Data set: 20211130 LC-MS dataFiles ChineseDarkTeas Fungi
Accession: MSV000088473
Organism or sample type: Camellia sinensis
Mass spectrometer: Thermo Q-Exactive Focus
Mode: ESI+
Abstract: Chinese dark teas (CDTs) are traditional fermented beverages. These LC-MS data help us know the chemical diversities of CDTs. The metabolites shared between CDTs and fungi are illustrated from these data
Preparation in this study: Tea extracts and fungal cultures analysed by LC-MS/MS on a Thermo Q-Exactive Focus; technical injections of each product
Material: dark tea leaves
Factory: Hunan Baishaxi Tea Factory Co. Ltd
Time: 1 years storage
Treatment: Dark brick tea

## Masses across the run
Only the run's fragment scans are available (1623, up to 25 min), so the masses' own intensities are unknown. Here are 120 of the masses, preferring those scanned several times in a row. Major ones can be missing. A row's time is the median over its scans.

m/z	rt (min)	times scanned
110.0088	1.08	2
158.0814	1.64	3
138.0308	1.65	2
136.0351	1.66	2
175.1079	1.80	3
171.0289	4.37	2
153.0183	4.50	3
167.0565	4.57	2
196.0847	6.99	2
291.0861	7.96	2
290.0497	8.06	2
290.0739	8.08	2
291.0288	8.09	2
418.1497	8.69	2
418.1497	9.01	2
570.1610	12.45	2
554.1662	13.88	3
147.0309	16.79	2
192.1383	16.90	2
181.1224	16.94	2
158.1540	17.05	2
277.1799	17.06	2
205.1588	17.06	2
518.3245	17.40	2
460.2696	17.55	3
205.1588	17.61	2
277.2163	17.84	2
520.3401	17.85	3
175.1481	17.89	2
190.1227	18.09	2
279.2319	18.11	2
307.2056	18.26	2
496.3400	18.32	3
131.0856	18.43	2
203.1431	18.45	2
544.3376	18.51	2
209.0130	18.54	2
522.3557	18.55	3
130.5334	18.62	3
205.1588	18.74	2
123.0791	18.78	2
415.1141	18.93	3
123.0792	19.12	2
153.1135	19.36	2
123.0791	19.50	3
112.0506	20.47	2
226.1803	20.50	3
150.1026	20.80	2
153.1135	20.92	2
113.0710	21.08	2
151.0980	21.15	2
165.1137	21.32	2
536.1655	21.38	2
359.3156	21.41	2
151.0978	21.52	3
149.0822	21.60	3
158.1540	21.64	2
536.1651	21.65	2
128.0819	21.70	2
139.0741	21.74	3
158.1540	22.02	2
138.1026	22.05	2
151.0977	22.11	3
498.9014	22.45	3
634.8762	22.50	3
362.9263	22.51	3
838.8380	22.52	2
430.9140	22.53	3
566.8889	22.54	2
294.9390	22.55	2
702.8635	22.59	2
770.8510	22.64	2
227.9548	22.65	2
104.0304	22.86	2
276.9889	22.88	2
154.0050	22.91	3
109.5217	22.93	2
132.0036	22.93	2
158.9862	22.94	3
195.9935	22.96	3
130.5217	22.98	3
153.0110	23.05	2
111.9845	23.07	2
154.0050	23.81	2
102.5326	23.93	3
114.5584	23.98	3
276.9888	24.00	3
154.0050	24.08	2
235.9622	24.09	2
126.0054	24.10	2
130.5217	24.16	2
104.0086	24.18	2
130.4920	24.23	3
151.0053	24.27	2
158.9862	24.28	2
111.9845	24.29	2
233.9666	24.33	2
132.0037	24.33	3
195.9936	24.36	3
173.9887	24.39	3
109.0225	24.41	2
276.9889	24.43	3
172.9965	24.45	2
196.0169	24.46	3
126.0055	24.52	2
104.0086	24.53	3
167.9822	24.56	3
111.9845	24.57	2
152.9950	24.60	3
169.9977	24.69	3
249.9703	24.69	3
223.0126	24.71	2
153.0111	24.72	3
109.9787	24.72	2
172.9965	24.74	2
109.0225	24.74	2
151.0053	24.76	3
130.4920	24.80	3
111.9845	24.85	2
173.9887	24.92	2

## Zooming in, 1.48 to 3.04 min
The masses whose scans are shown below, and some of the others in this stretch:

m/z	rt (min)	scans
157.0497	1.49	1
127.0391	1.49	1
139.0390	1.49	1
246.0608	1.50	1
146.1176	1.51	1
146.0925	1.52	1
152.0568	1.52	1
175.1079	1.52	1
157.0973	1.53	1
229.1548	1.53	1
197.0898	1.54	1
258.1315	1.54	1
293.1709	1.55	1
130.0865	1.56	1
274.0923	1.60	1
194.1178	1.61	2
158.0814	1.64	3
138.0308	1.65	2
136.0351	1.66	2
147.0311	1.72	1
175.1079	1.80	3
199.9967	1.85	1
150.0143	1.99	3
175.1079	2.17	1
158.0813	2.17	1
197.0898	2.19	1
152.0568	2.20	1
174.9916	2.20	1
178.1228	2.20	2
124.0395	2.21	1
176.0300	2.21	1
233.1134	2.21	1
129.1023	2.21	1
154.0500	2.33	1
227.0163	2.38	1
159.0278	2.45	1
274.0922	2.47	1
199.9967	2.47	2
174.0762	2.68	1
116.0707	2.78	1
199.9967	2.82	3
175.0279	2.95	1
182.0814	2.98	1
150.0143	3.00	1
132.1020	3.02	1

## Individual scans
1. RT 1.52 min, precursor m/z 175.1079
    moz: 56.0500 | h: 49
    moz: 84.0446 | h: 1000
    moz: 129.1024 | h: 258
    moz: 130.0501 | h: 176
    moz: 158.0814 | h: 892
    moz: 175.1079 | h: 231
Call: Mass differences fit NH3 to 158.0814, C2H7N to 130.0501, CH2O2 to 129.1024, C3H9NO2 to 84.0446. [M+H]+ of C7H14N2O3, probably Theanine, CCNC(=O)CCC(N)C(=O)O. Class: Carboxylic acids and derivatives.
Candidates for C7H14N2O3 [M+H]+, with the chance of each:
  Theanine, CCNC(=O)CCC(N)C(=O)O (0.88)
  other (0.12)

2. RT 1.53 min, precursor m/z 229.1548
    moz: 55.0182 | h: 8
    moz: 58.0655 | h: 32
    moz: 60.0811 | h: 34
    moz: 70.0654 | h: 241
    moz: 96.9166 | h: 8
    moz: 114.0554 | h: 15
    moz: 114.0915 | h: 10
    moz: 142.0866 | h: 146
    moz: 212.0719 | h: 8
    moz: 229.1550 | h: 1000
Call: Tentatively Tmap, CC(C(=O)N1CCCC1C(=O)[O-])[N+](C)(C)C or a related isomer (C11H21N2O3, [M]+). Class: Carboxylic acids and derivatives.
Candidates for C11H20N2O3 [M]+, with the chance of each:
  Tmap, CC(C(=O)N1CCCC1C(=O)[O-])[N+](C)(C)C (0.44)
  other (0.56)

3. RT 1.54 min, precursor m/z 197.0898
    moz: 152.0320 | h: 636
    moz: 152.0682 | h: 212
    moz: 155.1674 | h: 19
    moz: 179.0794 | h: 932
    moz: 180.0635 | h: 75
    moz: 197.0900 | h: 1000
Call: Comes out with scan 1, and the two masses fit one molecule, C7H14N2O3, as [M+H]+ there and [M+Na]+ here. Mass differences fit H2O to 179.0794, CH3NO to 152.0682, C2H7N to 152.0320. Likely Theanine, CCNC(=O)CCC(N)C(=O)O or a close isomer (C7H14N2O3, [M+Na]+). Class: Carboxylic acids and derivatives.
Candidates for C7H14N2O3 [M+Na]+, with the chance of each:
  Theanine, CCNC(=O)CCC(N)C(=O)O (0.45)
  other (0.55)

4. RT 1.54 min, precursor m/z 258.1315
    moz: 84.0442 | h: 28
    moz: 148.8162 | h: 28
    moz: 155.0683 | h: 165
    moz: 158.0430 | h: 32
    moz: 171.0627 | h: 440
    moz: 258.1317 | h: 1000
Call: Best ion formula, uncertain: C10H21NNaO5+.

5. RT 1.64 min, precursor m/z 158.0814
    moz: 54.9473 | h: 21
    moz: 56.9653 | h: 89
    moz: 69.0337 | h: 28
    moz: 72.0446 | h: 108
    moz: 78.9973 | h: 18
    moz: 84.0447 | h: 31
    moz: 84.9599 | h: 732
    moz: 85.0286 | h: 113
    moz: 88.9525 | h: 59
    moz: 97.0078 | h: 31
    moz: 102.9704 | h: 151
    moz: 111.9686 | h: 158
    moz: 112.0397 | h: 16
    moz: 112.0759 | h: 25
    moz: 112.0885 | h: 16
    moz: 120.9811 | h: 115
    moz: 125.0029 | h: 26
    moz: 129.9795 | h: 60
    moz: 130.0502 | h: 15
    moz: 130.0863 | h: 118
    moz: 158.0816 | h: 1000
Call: Mass differences fit CO to 130.0863. Ion formula C7H12NO3+; adduct and structure open. This scan alone may not settle the call.

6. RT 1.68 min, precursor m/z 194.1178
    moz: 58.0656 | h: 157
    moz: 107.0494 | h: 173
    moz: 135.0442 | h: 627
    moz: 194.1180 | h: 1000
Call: Mass differences fit C3H9N to 135.0442. Tentatively (4-carboxyphenyl)methyl-trimethylazanium, C[N+](C)(C)Cc1ccc(C(=O)O)cc1 or a related isomer (C11H16NO2, [M]+).
Candidates for C11H16NO2 [M]+, with the chance of each:
  (4-carboxyphenyl)methyl-trimethylazanium, C[N+](C)(C)Cc1ccc(C(=O)O)cc1 (0.35)
  (3-carboxyphenyl)methyl-trimethylazanium, C[N+](C)(C)Cc1cccc(C(=O)O)c1 (0.06)
  other (0.59)

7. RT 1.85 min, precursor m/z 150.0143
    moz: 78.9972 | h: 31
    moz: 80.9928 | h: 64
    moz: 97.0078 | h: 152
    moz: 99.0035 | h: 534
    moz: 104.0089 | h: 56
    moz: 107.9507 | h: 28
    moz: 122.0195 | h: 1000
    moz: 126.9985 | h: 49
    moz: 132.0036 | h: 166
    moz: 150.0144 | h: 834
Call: Mass differences fit H2O to 132.0036, CO to 122.0195. Formula: undetermined. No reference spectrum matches.

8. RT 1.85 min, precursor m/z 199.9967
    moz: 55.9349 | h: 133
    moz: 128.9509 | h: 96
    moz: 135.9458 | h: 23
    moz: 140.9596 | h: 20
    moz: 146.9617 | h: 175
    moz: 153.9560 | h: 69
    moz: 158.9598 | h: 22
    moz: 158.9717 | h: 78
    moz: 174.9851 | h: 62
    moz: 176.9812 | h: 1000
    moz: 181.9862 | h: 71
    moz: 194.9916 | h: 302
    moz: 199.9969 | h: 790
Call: Likely inorganic or metal-containing ion.

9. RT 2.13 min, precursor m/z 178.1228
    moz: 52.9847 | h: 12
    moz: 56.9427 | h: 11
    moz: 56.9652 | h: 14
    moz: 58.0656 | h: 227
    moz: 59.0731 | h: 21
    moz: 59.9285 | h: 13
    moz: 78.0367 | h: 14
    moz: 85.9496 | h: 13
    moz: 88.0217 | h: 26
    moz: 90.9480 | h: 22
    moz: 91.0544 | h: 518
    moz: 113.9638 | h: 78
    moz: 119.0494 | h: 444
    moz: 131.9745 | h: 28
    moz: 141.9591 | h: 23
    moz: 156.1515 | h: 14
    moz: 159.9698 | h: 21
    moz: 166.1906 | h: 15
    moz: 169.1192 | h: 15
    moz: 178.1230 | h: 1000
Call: Mass differences fit C3H9N to 119.0494. C11H16NO+; most likely C11H15NO as [M+H]+. No structure assigned. This scan alone may not settle the call.
Candidates for C11H16NO [M]+, with the chance of each:
  trimethyl(phenacyl)azanium, C[N+](C)(C)CC(=O)c1ccccc1 (0.11)
  [(E)-2-(4-hydroxyphenyl)ethenyl]-trimethylazanium, C[N+](C)(C)C=Cc1ccc(O)cc1 (0.03)
  other (0.86)

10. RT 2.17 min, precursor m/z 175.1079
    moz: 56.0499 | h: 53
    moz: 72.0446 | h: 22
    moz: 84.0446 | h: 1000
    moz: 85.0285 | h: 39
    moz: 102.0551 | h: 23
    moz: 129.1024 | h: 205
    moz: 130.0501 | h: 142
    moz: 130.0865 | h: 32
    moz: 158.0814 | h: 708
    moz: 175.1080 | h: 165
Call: Putatively Theanine (C7H14N2O3, [M+H]+): CCN=C(O)CCC(N)C(=O)O The isomer N-Alpha-Acetyl-Ornithine (CC(=O)NC(CCCN)C(=O)O) fits about as well. (Organic acids and derivatives / Carboxylic acids and derivatives)

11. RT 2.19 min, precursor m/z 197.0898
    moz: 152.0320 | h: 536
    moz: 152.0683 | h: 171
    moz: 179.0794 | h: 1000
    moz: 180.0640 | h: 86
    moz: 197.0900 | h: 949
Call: Comes out with scan 10, and the two masses fit one molecule, C7H14N2O3, as [M+H]+ there and [M+Na]+ here. Mass differences fit H2O to 179.0794, CH3NO to 152.0683, C2H7N to 152.0320. [M+Na]+ of C7H14N2O3; best candidate, uncertain: Theanine, CCNC(=O)CCC(N)C(=O)O. Class: Carboxylic acids and derivatives.
Candidates for C7H14N2O3 [M+Na]+, with the chance of each:
  Theanine, CCNC(=O)CCC(N)C(=O)O (0.51)
  other (0.49)

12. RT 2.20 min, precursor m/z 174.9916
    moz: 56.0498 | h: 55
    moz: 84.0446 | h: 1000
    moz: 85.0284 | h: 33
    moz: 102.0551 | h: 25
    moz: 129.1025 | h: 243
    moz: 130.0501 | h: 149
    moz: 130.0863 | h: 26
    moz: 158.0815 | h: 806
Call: Probably not a sample metabolite as such: calcium adduct ion, CaC4H7O5+. This scan alone may not settle the call.

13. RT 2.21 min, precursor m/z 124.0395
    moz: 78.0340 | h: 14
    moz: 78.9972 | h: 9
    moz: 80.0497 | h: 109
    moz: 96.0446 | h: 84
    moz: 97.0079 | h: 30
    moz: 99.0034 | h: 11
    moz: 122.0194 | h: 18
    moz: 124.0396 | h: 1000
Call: Mass differences fit CO to 96.0446, CO2 to 80.0497, CH2O2 to 78.0340. [M+H]+ of C6H5NO2, probably nicotinic acid, O=C(O)c1cccnc1. Class: Pyridines and derivatives.
Candidates for C6H5NO2 [M+H]+, with the chance of each:
  nicotinic acid, O=C(O)c1cccnc1 (0.87)
  other (0.13)

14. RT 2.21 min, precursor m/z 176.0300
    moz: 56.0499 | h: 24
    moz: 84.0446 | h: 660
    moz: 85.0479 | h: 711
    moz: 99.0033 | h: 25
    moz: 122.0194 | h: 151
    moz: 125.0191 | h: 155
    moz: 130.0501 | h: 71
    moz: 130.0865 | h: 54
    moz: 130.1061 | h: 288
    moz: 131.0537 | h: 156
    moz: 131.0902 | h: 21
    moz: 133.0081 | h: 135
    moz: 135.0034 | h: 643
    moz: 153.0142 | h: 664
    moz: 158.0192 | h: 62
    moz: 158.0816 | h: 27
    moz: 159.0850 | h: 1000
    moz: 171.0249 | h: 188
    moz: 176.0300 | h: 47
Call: Formula: undetermined. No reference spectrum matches.

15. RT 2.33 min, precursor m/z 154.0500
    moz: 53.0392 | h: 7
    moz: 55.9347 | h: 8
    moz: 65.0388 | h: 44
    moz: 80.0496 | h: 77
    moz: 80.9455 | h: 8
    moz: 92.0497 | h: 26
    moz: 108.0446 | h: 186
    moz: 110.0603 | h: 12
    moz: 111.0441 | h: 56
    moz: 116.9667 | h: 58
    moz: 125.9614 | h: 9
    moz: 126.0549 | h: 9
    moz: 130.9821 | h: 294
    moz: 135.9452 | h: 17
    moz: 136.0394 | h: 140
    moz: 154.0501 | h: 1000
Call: Mass differences fit H2O to 136.0394, HNCO to 111.0441, CH2O2 to 108.0446, C2H2O3 to 80.0496. C7H8NO3+; most likely C7H7NO3 as [M+H]+. No structure assigned. Class: Benzene and substituted derivatives.
Candidates for C7H7NO3 [M+H]+, with the chance of each:
  5-Aminosalicylic acid, Nc1ccc(O)c(C(=O)O)c1 (0.21)
  3-amino-4-hydroxybenzoic acid, Nc1cc(C(=O)O)ccc1O (0.05)
  4-hydroxy-3-hydroxyiminocyclohexa-1,5-diene-1-carbaldehyde, O=CC1=CC(=NO)C(O)C=C1 (0.05)
  other (0.69)

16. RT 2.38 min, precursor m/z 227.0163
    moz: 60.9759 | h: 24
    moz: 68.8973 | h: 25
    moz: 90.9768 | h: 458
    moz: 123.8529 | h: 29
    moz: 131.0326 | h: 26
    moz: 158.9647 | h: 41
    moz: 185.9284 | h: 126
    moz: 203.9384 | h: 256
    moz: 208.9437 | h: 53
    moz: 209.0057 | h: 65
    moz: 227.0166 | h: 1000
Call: Likely inorganic or metal-containing ion.

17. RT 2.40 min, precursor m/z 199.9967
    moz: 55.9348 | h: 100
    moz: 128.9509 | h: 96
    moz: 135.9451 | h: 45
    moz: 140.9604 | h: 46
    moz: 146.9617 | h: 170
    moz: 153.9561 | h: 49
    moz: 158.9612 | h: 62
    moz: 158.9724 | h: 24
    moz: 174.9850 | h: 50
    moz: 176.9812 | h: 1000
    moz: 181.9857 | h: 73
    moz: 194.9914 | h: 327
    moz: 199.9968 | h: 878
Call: Likely inorganic or metal-containing ion.

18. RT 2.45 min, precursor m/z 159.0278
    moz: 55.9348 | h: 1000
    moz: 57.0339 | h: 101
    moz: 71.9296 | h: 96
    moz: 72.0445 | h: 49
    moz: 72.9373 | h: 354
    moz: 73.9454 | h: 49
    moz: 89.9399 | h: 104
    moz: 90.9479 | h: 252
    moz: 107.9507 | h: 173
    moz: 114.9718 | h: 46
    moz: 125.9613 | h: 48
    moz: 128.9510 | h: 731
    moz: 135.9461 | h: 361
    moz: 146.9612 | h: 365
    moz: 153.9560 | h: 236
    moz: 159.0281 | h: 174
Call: Likely inorganic or metal-containing ion.

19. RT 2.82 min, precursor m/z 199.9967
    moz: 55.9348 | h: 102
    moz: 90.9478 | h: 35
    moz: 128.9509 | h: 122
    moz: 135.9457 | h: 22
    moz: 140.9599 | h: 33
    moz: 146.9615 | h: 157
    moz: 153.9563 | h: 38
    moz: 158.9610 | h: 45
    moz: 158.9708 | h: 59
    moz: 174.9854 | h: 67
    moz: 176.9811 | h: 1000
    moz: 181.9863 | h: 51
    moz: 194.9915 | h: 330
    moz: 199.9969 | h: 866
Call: Likely inorganic or metal-containing ion.

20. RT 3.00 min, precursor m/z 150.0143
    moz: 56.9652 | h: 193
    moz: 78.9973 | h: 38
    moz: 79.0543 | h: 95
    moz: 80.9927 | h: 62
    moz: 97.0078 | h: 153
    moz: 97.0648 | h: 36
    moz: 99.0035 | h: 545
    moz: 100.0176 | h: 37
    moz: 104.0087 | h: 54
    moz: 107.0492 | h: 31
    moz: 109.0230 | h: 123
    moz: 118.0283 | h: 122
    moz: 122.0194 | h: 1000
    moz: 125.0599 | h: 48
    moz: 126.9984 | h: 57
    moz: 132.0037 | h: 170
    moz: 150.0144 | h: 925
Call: Mass differences fit H2O to 132.0037, CO to 122.0194. Formula: undetermined. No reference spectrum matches.

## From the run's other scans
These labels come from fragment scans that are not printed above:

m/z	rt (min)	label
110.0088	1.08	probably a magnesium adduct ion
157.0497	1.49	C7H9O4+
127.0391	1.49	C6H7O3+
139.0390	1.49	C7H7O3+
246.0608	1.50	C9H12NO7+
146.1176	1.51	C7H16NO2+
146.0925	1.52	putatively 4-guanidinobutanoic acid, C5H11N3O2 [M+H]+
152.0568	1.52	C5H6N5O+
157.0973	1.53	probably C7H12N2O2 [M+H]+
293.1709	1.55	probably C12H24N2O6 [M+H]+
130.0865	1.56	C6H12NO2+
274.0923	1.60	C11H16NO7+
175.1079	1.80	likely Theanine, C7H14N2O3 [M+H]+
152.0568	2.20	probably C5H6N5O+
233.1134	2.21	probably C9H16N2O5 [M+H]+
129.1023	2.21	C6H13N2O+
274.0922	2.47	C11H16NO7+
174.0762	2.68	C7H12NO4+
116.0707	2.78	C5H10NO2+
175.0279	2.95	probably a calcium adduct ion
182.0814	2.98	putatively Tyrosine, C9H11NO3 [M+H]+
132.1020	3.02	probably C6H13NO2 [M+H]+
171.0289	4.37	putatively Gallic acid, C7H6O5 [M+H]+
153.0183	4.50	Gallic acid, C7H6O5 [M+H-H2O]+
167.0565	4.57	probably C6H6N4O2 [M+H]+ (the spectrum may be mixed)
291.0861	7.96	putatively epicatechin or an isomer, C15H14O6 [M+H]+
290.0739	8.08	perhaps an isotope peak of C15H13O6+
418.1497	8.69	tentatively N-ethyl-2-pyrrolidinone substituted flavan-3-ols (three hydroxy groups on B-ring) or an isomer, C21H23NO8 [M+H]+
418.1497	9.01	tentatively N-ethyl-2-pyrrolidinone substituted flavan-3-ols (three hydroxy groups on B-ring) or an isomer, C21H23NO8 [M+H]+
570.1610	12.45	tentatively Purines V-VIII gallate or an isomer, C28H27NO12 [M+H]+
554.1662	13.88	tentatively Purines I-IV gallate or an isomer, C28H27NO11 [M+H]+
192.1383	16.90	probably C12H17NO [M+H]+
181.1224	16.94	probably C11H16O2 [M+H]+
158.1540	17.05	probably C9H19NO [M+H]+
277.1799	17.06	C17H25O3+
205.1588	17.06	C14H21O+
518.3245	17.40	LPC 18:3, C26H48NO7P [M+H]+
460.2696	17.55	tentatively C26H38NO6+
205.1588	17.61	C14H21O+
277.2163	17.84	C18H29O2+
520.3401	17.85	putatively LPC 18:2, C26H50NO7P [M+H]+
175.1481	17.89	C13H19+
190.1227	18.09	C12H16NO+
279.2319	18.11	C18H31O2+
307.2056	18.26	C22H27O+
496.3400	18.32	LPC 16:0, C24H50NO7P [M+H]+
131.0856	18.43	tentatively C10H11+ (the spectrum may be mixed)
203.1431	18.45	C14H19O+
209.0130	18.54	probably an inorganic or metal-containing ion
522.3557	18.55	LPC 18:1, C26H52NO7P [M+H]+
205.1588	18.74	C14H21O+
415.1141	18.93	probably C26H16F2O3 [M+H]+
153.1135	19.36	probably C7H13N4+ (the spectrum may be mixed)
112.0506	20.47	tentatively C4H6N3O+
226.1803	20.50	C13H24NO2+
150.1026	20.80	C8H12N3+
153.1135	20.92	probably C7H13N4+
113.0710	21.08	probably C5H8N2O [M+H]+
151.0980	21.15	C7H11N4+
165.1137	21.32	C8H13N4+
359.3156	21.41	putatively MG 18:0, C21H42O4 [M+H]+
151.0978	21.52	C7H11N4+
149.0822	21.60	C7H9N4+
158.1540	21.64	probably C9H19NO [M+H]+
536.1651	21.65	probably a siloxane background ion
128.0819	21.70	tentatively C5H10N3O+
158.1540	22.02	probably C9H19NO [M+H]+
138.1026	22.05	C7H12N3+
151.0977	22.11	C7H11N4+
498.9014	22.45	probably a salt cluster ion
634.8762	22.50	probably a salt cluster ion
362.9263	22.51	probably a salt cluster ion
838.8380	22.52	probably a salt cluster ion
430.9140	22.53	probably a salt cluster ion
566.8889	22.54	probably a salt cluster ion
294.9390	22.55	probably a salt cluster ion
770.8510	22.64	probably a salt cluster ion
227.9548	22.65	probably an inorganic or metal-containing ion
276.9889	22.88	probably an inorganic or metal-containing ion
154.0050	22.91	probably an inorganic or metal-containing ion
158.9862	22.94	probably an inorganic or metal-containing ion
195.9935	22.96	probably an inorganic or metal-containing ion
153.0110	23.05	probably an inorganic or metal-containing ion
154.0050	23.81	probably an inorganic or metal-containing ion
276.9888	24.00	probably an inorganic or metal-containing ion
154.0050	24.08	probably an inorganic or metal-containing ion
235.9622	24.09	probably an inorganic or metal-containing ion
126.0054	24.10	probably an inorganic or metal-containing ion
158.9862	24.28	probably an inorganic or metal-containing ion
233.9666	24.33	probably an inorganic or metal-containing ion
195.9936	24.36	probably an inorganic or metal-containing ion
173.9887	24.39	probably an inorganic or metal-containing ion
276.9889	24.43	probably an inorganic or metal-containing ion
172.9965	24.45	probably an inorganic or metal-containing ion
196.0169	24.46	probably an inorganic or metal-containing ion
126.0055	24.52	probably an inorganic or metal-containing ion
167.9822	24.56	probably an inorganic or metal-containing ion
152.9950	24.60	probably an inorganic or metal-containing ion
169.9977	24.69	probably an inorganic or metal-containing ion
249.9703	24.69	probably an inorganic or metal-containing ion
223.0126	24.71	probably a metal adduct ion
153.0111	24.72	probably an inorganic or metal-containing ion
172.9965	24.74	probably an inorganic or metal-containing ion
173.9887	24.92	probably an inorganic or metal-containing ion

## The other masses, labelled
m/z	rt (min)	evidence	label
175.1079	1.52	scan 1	likely Theanine, C7H14N2O3 [M+H]+
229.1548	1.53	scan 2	tentatively Tmap or an isomer, C11H21N2O3 [M]+
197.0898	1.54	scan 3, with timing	probably [M+Na]+ of the molecule that gives 175.1079 (likely Theanine)
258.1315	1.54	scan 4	tentatively C10H21NNaO5+
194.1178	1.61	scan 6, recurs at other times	tentatively (4-carboxyphenyl)methyl-trimethylazanium or an isomer, C11H16NO2 [M]+, usually a lab contaminant (perhaps background, or a peak's tail)
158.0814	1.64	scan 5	probably C7H12NO3+
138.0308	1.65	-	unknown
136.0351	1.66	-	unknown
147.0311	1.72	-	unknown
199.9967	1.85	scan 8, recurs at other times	probably an inorganic or metal-containing ion (perhaps background, or a peak's tail)
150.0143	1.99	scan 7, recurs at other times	unknown (perhaps background, or a peak's tail)
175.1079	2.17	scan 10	putatively Theanine or an isomer, C7H14N2O3 [M+H]+
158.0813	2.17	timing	probably [M+H-NH3]+ of the molecule that gives 175.1079 (putatively Theanine or an isomer)
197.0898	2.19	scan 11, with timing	probably [M+Na]+ of the molecule that gives 175.1079 (putatively Theanine or an isomer)
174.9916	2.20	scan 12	probably a calcium adduct ion
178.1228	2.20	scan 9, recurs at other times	probably C11H15NO [M+H]+ (perhaps background, or a peak's tail)
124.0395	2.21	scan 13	likely nicotinic acid, C6H5NO2 [M+H]+
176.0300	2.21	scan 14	unknown
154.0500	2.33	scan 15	probably C7H7NO3 [M+H]+
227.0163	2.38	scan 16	probably an inorganic or metal-containing ion
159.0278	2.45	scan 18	probably an inorganic or metal-containing ion
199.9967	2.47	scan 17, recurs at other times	probably an inorganic or metal-containing ion (perhaps background, or a peak's tail)
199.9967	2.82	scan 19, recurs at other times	probably an inorganic or metal-containing ion (perhaps background, or a peak's tail)
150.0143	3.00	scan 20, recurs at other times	unknown (perhaps background, or a peak's tail)
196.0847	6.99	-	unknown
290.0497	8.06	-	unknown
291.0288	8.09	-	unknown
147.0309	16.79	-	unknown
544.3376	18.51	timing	probably [M+Na]+ of the molecule that gives 522.3557 (LPC 18:1)
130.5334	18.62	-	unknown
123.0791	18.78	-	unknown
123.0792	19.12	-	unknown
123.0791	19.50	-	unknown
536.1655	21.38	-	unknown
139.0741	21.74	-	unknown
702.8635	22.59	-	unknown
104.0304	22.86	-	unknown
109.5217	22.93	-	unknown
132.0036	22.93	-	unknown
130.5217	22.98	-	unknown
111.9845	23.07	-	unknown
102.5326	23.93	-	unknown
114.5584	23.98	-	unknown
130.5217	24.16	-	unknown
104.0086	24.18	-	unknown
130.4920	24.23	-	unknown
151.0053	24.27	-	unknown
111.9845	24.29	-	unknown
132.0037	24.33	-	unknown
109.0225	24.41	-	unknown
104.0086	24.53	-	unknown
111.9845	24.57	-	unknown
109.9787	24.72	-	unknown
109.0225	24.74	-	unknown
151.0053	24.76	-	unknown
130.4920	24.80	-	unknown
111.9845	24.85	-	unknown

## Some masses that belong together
- At 1.52 min, 2 masses probably come from one molecule, likely Theanine (C7H14N2O3): 175.1079 [M+H]+ and 197.0898 [M+Na]+.
- At 2.17 min, 3 masses probably come from one molecule, putatively Theanine or an isomer (C7H14N2O3): 175.1079 [M+H]+, 197.0898 [M+Na]+ and 158.0813 [M+H-NH3]+.
- At 18.55 min, 2 masses probably come from one molecule, LPC 18:1 (C26H52NO7P): 522.3557 [M+H]+ and 544.3376 [M+Na]+.